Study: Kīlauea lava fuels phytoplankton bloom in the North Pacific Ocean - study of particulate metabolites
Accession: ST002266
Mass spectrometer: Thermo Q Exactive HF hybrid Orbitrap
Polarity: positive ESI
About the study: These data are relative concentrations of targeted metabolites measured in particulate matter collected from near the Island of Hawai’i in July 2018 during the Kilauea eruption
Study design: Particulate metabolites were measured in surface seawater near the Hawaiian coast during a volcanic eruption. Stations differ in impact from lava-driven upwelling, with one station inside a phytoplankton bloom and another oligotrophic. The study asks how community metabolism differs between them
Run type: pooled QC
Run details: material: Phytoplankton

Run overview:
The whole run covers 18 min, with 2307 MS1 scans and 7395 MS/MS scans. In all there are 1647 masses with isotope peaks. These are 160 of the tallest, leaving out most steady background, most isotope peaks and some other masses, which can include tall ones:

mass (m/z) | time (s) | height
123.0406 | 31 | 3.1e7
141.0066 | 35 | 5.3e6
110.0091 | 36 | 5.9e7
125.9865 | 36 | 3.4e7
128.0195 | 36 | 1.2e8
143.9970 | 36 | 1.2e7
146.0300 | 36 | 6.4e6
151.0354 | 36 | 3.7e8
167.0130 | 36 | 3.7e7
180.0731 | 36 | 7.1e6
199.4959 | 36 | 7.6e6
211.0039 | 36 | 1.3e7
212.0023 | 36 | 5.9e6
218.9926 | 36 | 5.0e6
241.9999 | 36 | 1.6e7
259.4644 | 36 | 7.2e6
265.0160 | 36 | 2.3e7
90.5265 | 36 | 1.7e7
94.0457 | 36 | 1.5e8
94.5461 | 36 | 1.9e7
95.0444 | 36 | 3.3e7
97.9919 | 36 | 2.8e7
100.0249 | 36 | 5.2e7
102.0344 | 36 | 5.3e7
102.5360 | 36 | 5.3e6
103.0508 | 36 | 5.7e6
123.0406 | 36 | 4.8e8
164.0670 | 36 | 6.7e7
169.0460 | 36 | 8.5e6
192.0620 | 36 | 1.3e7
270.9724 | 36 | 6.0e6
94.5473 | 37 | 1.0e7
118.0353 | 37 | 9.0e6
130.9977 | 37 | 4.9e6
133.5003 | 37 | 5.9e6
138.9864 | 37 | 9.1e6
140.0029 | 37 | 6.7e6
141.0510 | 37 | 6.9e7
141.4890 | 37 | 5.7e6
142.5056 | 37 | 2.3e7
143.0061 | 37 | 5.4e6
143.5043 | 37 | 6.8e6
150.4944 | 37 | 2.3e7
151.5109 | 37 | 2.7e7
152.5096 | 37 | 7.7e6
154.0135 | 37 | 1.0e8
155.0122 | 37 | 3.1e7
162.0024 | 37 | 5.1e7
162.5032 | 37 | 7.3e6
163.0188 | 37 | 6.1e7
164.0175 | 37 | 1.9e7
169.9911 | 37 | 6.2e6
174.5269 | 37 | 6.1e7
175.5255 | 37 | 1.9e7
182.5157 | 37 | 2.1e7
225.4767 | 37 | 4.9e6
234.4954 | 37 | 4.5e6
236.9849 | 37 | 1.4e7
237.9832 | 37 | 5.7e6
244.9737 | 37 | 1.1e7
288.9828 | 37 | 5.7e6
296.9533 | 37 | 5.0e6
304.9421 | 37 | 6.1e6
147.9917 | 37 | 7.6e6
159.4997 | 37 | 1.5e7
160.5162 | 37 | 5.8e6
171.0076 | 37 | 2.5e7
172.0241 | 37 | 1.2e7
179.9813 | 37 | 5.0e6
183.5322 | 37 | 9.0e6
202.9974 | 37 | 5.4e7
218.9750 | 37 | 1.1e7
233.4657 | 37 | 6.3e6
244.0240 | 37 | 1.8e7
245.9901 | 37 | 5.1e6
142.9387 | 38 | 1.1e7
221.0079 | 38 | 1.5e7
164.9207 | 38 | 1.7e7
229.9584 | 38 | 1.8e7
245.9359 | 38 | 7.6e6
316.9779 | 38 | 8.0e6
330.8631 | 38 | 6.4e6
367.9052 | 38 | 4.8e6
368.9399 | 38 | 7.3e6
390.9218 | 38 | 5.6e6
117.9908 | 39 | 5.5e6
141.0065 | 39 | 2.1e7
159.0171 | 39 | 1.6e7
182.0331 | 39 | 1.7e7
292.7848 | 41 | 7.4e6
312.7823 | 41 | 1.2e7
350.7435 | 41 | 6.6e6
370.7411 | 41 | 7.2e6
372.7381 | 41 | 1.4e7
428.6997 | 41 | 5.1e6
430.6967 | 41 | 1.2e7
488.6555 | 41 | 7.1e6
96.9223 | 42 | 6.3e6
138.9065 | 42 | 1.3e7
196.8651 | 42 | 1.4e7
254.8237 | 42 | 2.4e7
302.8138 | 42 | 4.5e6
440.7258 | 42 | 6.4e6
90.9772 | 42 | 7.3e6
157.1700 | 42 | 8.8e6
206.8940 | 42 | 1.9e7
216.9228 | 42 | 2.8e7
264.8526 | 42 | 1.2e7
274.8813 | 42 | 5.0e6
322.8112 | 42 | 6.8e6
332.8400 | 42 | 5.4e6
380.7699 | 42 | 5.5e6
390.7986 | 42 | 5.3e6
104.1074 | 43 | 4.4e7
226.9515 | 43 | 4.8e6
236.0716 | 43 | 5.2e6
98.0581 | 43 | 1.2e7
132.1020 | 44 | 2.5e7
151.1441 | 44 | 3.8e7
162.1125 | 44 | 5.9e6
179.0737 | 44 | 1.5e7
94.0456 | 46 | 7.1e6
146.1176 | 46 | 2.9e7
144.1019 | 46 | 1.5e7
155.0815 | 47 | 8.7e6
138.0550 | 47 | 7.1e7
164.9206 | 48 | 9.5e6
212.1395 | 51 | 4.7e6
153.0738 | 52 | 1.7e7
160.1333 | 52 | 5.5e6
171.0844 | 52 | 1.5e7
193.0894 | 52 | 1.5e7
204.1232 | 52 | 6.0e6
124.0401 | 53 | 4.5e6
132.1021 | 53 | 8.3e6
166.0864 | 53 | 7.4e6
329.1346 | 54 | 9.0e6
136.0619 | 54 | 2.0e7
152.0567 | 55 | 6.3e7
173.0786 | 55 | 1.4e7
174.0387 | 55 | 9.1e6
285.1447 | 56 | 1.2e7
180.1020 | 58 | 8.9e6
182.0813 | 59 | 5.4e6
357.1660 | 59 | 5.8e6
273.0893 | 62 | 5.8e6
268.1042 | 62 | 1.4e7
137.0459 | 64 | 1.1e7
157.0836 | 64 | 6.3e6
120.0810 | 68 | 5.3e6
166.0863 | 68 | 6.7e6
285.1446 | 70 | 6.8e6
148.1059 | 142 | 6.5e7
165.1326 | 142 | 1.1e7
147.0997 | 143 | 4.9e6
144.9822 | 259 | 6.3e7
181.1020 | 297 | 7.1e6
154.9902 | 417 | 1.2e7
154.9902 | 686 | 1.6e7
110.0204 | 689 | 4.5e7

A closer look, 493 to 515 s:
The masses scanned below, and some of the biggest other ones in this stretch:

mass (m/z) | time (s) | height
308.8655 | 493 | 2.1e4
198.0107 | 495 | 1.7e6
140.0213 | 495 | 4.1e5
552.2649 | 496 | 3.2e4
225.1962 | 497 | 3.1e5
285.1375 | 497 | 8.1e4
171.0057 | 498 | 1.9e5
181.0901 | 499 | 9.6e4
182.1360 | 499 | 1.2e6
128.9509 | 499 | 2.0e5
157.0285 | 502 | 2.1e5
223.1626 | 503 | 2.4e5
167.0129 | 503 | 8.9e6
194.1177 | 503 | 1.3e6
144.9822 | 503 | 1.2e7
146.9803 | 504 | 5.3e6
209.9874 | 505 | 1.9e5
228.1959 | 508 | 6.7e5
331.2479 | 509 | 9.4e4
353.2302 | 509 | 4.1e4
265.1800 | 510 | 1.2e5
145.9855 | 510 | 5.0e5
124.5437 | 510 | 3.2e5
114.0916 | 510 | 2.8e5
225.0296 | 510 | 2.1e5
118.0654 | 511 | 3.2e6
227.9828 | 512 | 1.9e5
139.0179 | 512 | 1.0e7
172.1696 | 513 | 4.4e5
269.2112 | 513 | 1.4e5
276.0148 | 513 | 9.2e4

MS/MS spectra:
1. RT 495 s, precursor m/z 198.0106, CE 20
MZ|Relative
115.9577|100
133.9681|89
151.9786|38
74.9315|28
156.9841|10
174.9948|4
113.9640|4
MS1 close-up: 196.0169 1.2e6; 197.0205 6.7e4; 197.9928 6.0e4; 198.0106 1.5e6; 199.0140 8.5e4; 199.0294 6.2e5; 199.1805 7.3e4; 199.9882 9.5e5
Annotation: Likely inorganic or metal-containing ion.

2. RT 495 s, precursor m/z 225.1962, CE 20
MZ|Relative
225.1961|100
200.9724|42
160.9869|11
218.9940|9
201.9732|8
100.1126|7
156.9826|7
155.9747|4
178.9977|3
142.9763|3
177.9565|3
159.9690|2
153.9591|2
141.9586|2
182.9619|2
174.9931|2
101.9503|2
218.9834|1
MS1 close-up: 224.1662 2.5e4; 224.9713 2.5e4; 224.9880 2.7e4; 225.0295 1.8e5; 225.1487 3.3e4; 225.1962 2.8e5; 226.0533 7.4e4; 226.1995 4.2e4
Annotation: Best ion formula, uncertain: C13H25N2O+. The spectrum may be mixed.

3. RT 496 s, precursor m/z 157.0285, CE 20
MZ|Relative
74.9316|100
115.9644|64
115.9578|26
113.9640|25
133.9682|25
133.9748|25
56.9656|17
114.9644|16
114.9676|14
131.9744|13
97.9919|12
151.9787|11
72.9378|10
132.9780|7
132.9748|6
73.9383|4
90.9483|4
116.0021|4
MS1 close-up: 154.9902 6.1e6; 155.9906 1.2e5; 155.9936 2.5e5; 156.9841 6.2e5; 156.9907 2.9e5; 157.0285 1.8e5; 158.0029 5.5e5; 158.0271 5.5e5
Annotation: Likely inorganic or metal-containing ion. The spectrum may be mixed.

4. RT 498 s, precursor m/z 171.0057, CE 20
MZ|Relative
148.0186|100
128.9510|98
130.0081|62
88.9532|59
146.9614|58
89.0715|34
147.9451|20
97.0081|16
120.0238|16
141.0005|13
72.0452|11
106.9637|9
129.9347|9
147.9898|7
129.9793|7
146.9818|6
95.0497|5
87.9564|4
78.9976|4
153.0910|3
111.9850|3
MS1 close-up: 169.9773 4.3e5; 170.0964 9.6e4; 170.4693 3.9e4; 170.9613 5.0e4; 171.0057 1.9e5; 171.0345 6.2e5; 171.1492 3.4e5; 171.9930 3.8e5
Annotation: Best ion formula, uncertain: C8H4NaO3+. This ion alone may not settle the call. Much of the strong signal is not assigned to this ion. The spectrum may be mixed.

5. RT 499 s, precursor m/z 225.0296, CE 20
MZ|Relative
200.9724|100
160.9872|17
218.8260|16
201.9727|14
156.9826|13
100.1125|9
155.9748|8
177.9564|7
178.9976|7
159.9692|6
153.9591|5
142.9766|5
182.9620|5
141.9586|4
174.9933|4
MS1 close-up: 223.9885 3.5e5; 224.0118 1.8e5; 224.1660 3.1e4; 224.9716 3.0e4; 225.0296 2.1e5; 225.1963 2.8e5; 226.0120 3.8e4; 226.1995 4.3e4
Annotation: Likely inorganic or metal-containing ion. The spectrum may be mixed.

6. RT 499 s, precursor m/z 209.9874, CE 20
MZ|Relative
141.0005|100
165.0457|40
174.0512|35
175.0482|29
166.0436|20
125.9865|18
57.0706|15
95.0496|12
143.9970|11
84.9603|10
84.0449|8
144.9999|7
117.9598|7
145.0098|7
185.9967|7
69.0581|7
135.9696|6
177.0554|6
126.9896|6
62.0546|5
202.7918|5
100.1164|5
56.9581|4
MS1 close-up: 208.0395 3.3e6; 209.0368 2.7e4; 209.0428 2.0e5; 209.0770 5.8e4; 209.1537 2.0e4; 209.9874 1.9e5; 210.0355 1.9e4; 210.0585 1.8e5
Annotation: No confident match or formula. The spectrum may be mixed.

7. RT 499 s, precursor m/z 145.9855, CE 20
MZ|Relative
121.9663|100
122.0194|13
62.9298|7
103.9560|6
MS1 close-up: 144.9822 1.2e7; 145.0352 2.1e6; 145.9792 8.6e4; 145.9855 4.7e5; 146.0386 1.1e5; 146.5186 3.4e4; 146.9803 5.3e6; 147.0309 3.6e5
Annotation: Likely inorganic or metal-containing ion.

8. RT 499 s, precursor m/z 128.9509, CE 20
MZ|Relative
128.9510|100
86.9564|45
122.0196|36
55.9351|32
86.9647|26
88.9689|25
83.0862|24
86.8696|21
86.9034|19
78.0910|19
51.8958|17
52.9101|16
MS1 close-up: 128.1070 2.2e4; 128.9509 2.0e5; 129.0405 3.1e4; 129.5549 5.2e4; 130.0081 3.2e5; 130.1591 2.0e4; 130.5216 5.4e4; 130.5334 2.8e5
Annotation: Likely inorganic or metal-containing ion.

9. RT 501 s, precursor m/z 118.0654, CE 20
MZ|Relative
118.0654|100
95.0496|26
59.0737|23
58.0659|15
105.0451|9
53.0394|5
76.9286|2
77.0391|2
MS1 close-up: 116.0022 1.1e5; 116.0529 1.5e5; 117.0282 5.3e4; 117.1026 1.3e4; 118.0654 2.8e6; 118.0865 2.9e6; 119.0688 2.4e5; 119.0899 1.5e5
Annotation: The ion is C8H8N+. The spectrum may be mixed.

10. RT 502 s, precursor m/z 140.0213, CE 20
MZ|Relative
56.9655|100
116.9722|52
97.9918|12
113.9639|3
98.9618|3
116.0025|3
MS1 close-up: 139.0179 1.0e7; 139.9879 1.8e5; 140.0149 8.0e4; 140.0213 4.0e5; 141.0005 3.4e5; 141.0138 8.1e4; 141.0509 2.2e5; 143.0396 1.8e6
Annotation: Likely inorganic or metal-containing ion.

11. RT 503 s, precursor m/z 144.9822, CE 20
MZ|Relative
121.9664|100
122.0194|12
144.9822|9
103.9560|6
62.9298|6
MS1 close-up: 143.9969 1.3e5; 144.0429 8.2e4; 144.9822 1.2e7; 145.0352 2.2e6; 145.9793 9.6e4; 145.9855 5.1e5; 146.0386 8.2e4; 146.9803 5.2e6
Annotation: Likely inorganic or metal-containing ion.

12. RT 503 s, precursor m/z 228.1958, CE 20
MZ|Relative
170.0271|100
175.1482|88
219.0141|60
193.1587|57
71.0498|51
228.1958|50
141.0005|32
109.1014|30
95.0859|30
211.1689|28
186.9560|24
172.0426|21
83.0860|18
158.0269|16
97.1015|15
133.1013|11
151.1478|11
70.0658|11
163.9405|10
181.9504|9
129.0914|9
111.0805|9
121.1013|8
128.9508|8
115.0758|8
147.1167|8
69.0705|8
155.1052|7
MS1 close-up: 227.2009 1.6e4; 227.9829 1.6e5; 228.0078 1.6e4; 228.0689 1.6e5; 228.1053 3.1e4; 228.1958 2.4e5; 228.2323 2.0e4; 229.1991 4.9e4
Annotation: The ion is C13H26NO2+. The spectrum may be mixed.
Annotated peaks: 69.0705 C5H9+ | 70.0658 C4H8N+ | 71.0498 C4H7O+ | 83.0860 C6H11+ | 95.0859 C7H11+ | 97.1015 C7H13+ | 109.1014 C8H13+ | 111.0805 C7H11O+ | 115.0758 C6H11O2+ | 121.1013 C9H13+ | 129.0914 C7H13O2+ loss of C6H13N | 133.1013 C10H13+ | 147.1167 C11H15+ | 151.1478 C11H19+ loss of C2H7NO2 | 175.1482 C13H19+ loss of 2 H2O + NH3 | 193.1587 C13H21O+ loss of H2O + NH3 | 211.1689 C13H23O2+ loss of NH3 | 228.1958 C13H26NO2+ precursor

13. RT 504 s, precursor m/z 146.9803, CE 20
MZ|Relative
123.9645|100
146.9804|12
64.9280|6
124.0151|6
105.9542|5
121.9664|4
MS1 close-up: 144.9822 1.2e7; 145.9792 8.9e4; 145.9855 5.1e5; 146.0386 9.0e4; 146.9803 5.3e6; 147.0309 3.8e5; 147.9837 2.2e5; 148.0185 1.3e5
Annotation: Likely inorganic or metal-containing ion. This scan alone may not settle the call.

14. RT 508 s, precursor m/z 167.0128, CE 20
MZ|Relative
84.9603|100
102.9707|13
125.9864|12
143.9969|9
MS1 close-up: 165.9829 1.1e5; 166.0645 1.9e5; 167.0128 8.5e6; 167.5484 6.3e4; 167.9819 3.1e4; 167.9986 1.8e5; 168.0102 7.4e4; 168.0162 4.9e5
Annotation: Likely inorganic or metal-containing ion.

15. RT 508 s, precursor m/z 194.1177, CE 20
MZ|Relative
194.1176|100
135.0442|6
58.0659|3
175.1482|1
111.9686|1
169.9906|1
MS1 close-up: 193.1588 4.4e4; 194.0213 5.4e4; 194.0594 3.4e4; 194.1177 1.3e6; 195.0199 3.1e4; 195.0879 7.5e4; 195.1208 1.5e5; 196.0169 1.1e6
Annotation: Tentatively (4-carboxyphenyl)methyl-trimethylazanium, C[N+](C)(C)Cc1ccc(C(=O)O)cc1 (C11H16NO2, [M]+).
Annotated peaks: 58.0659 C3H8N+ | 135.0442 C8H7O2+ loss of C3H9N | 194.1176 C11H16NO2+ precursor
Structure candidates for C11H16NO2 [M]+, most likely first: (4-carboxyphenyl)methyl-trimethylazanium, C[N+](C)(C)Cc1ccc(C(=O)O)cc1, p=0.57 | (3-carboxyphenyl)methyl-trimethylazanium, C[N+](C)(C)Cc1cccc(C(=O)O)c1, p=0.06 | none of these, p=0.37

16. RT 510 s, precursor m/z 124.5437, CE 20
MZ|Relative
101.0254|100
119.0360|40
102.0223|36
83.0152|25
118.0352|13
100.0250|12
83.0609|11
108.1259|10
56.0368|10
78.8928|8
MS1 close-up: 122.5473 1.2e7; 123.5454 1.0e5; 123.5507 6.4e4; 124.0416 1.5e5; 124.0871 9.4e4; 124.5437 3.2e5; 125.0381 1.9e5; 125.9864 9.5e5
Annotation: No confident match or formula. The spectrum may be mixed.

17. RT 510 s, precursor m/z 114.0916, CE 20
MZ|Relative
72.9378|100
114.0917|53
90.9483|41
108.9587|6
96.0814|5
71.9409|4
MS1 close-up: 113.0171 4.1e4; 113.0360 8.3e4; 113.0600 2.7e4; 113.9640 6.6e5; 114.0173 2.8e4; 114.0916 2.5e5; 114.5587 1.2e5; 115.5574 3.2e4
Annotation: Best ion formula, uncertain: C6H12NO+. Much of the strong signal is not assigned to this ion. The spectrum may be mixed.

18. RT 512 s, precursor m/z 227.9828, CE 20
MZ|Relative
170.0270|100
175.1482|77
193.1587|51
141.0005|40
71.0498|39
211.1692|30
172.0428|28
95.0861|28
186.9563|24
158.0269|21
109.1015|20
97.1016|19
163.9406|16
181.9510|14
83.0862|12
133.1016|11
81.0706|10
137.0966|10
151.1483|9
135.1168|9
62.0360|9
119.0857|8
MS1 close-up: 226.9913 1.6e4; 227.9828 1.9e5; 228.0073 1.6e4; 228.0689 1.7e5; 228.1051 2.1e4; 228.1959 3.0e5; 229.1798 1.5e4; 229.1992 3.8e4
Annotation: Not annotated. The spectrum may be mixed.

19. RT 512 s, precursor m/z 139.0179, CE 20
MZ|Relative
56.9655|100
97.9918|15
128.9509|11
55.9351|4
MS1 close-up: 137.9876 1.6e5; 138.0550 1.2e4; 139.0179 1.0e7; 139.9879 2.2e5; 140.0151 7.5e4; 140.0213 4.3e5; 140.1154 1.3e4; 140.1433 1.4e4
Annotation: Likely inorganic or metal-containing ion.

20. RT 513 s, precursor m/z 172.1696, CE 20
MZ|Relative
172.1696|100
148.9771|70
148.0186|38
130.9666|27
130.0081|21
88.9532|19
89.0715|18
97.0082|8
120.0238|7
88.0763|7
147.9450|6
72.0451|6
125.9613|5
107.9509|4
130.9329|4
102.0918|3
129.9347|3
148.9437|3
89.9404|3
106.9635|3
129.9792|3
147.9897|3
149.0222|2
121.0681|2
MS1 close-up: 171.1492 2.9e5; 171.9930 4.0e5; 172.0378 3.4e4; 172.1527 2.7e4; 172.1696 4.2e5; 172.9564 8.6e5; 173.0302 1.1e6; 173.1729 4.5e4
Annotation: Best ion formula, uncertain: C10H22NO+. Much of the strong signal is not assigned to this ion. The spectrum may be mixed.

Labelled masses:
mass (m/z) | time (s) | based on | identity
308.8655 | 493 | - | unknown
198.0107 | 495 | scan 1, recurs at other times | probably an inorganic or metal-containing ion (perhaps background, or a peak's tail)
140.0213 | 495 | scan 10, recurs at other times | probably an inorganic or metal-containing ion (perhaps background, or a peak's tail)
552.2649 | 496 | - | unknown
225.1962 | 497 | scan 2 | tentatively C13H25N2O+ (the spectrum may be mixed)
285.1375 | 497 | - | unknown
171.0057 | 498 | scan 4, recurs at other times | tentatively C8H4NaO3+ (the spectrum may be mixed) (perhaps background, or a peak's tail)
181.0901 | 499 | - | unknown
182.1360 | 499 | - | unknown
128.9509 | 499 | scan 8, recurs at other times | probably an inorganic or metal-containing ion (perhaps background, or a peak's tail)
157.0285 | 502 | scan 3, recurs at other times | probably an inorganic or metal-containing ion (perhaps background, or a peak's tail)
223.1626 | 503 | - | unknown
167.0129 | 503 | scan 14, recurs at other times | probably an inorganic or metal-containing ion (perhaps background, or a peak's tail)
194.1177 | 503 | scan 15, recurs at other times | tentatively (4-carboxyphenyl)methyl-trimethylazanium, C11H16NO2 [M]+, usually a lab contaminant (perhaps background, or a peak's tail)
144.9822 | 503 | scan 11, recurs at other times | probably an inorganic or metal-containing ion (perhaps background, or a peak's tail)
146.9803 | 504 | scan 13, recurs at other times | probably an inorganic or metal-containing ion (perhaps background, or a peak's tail)
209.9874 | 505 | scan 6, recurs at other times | unknown (perhaps background, or a peak's tail)
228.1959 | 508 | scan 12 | C13H26NO2+ (the spectrum may be mixed)
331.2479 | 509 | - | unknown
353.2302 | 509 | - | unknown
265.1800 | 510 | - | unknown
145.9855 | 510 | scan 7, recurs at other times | probably an inorganic or metal-containing ion (perhaps background, or a peak's tail)
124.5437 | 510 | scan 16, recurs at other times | unknown (perhaps background, or a peak's tail)
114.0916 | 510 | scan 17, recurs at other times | tentatively C6H12NO+ (the spectrum may be mixed) (perhaps background, or a peak's tail)
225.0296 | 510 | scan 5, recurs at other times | probably an inorganic or metal-containing ion (perhaps background, or a peak's tail)
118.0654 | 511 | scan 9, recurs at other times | probably C8H8N+ (the spectrum may be mixed) (perhaps background, or a peak's tail)
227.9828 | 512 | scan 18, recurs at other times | unknown (perhaps background, or a peak's tail)
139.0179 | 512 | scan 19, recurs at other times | probably an inorganic or metal-containing ion (perhaps background, or a peak's tail)
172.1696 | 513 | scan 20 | tentatively C10H22NO+ (the spectrum may be mixed)
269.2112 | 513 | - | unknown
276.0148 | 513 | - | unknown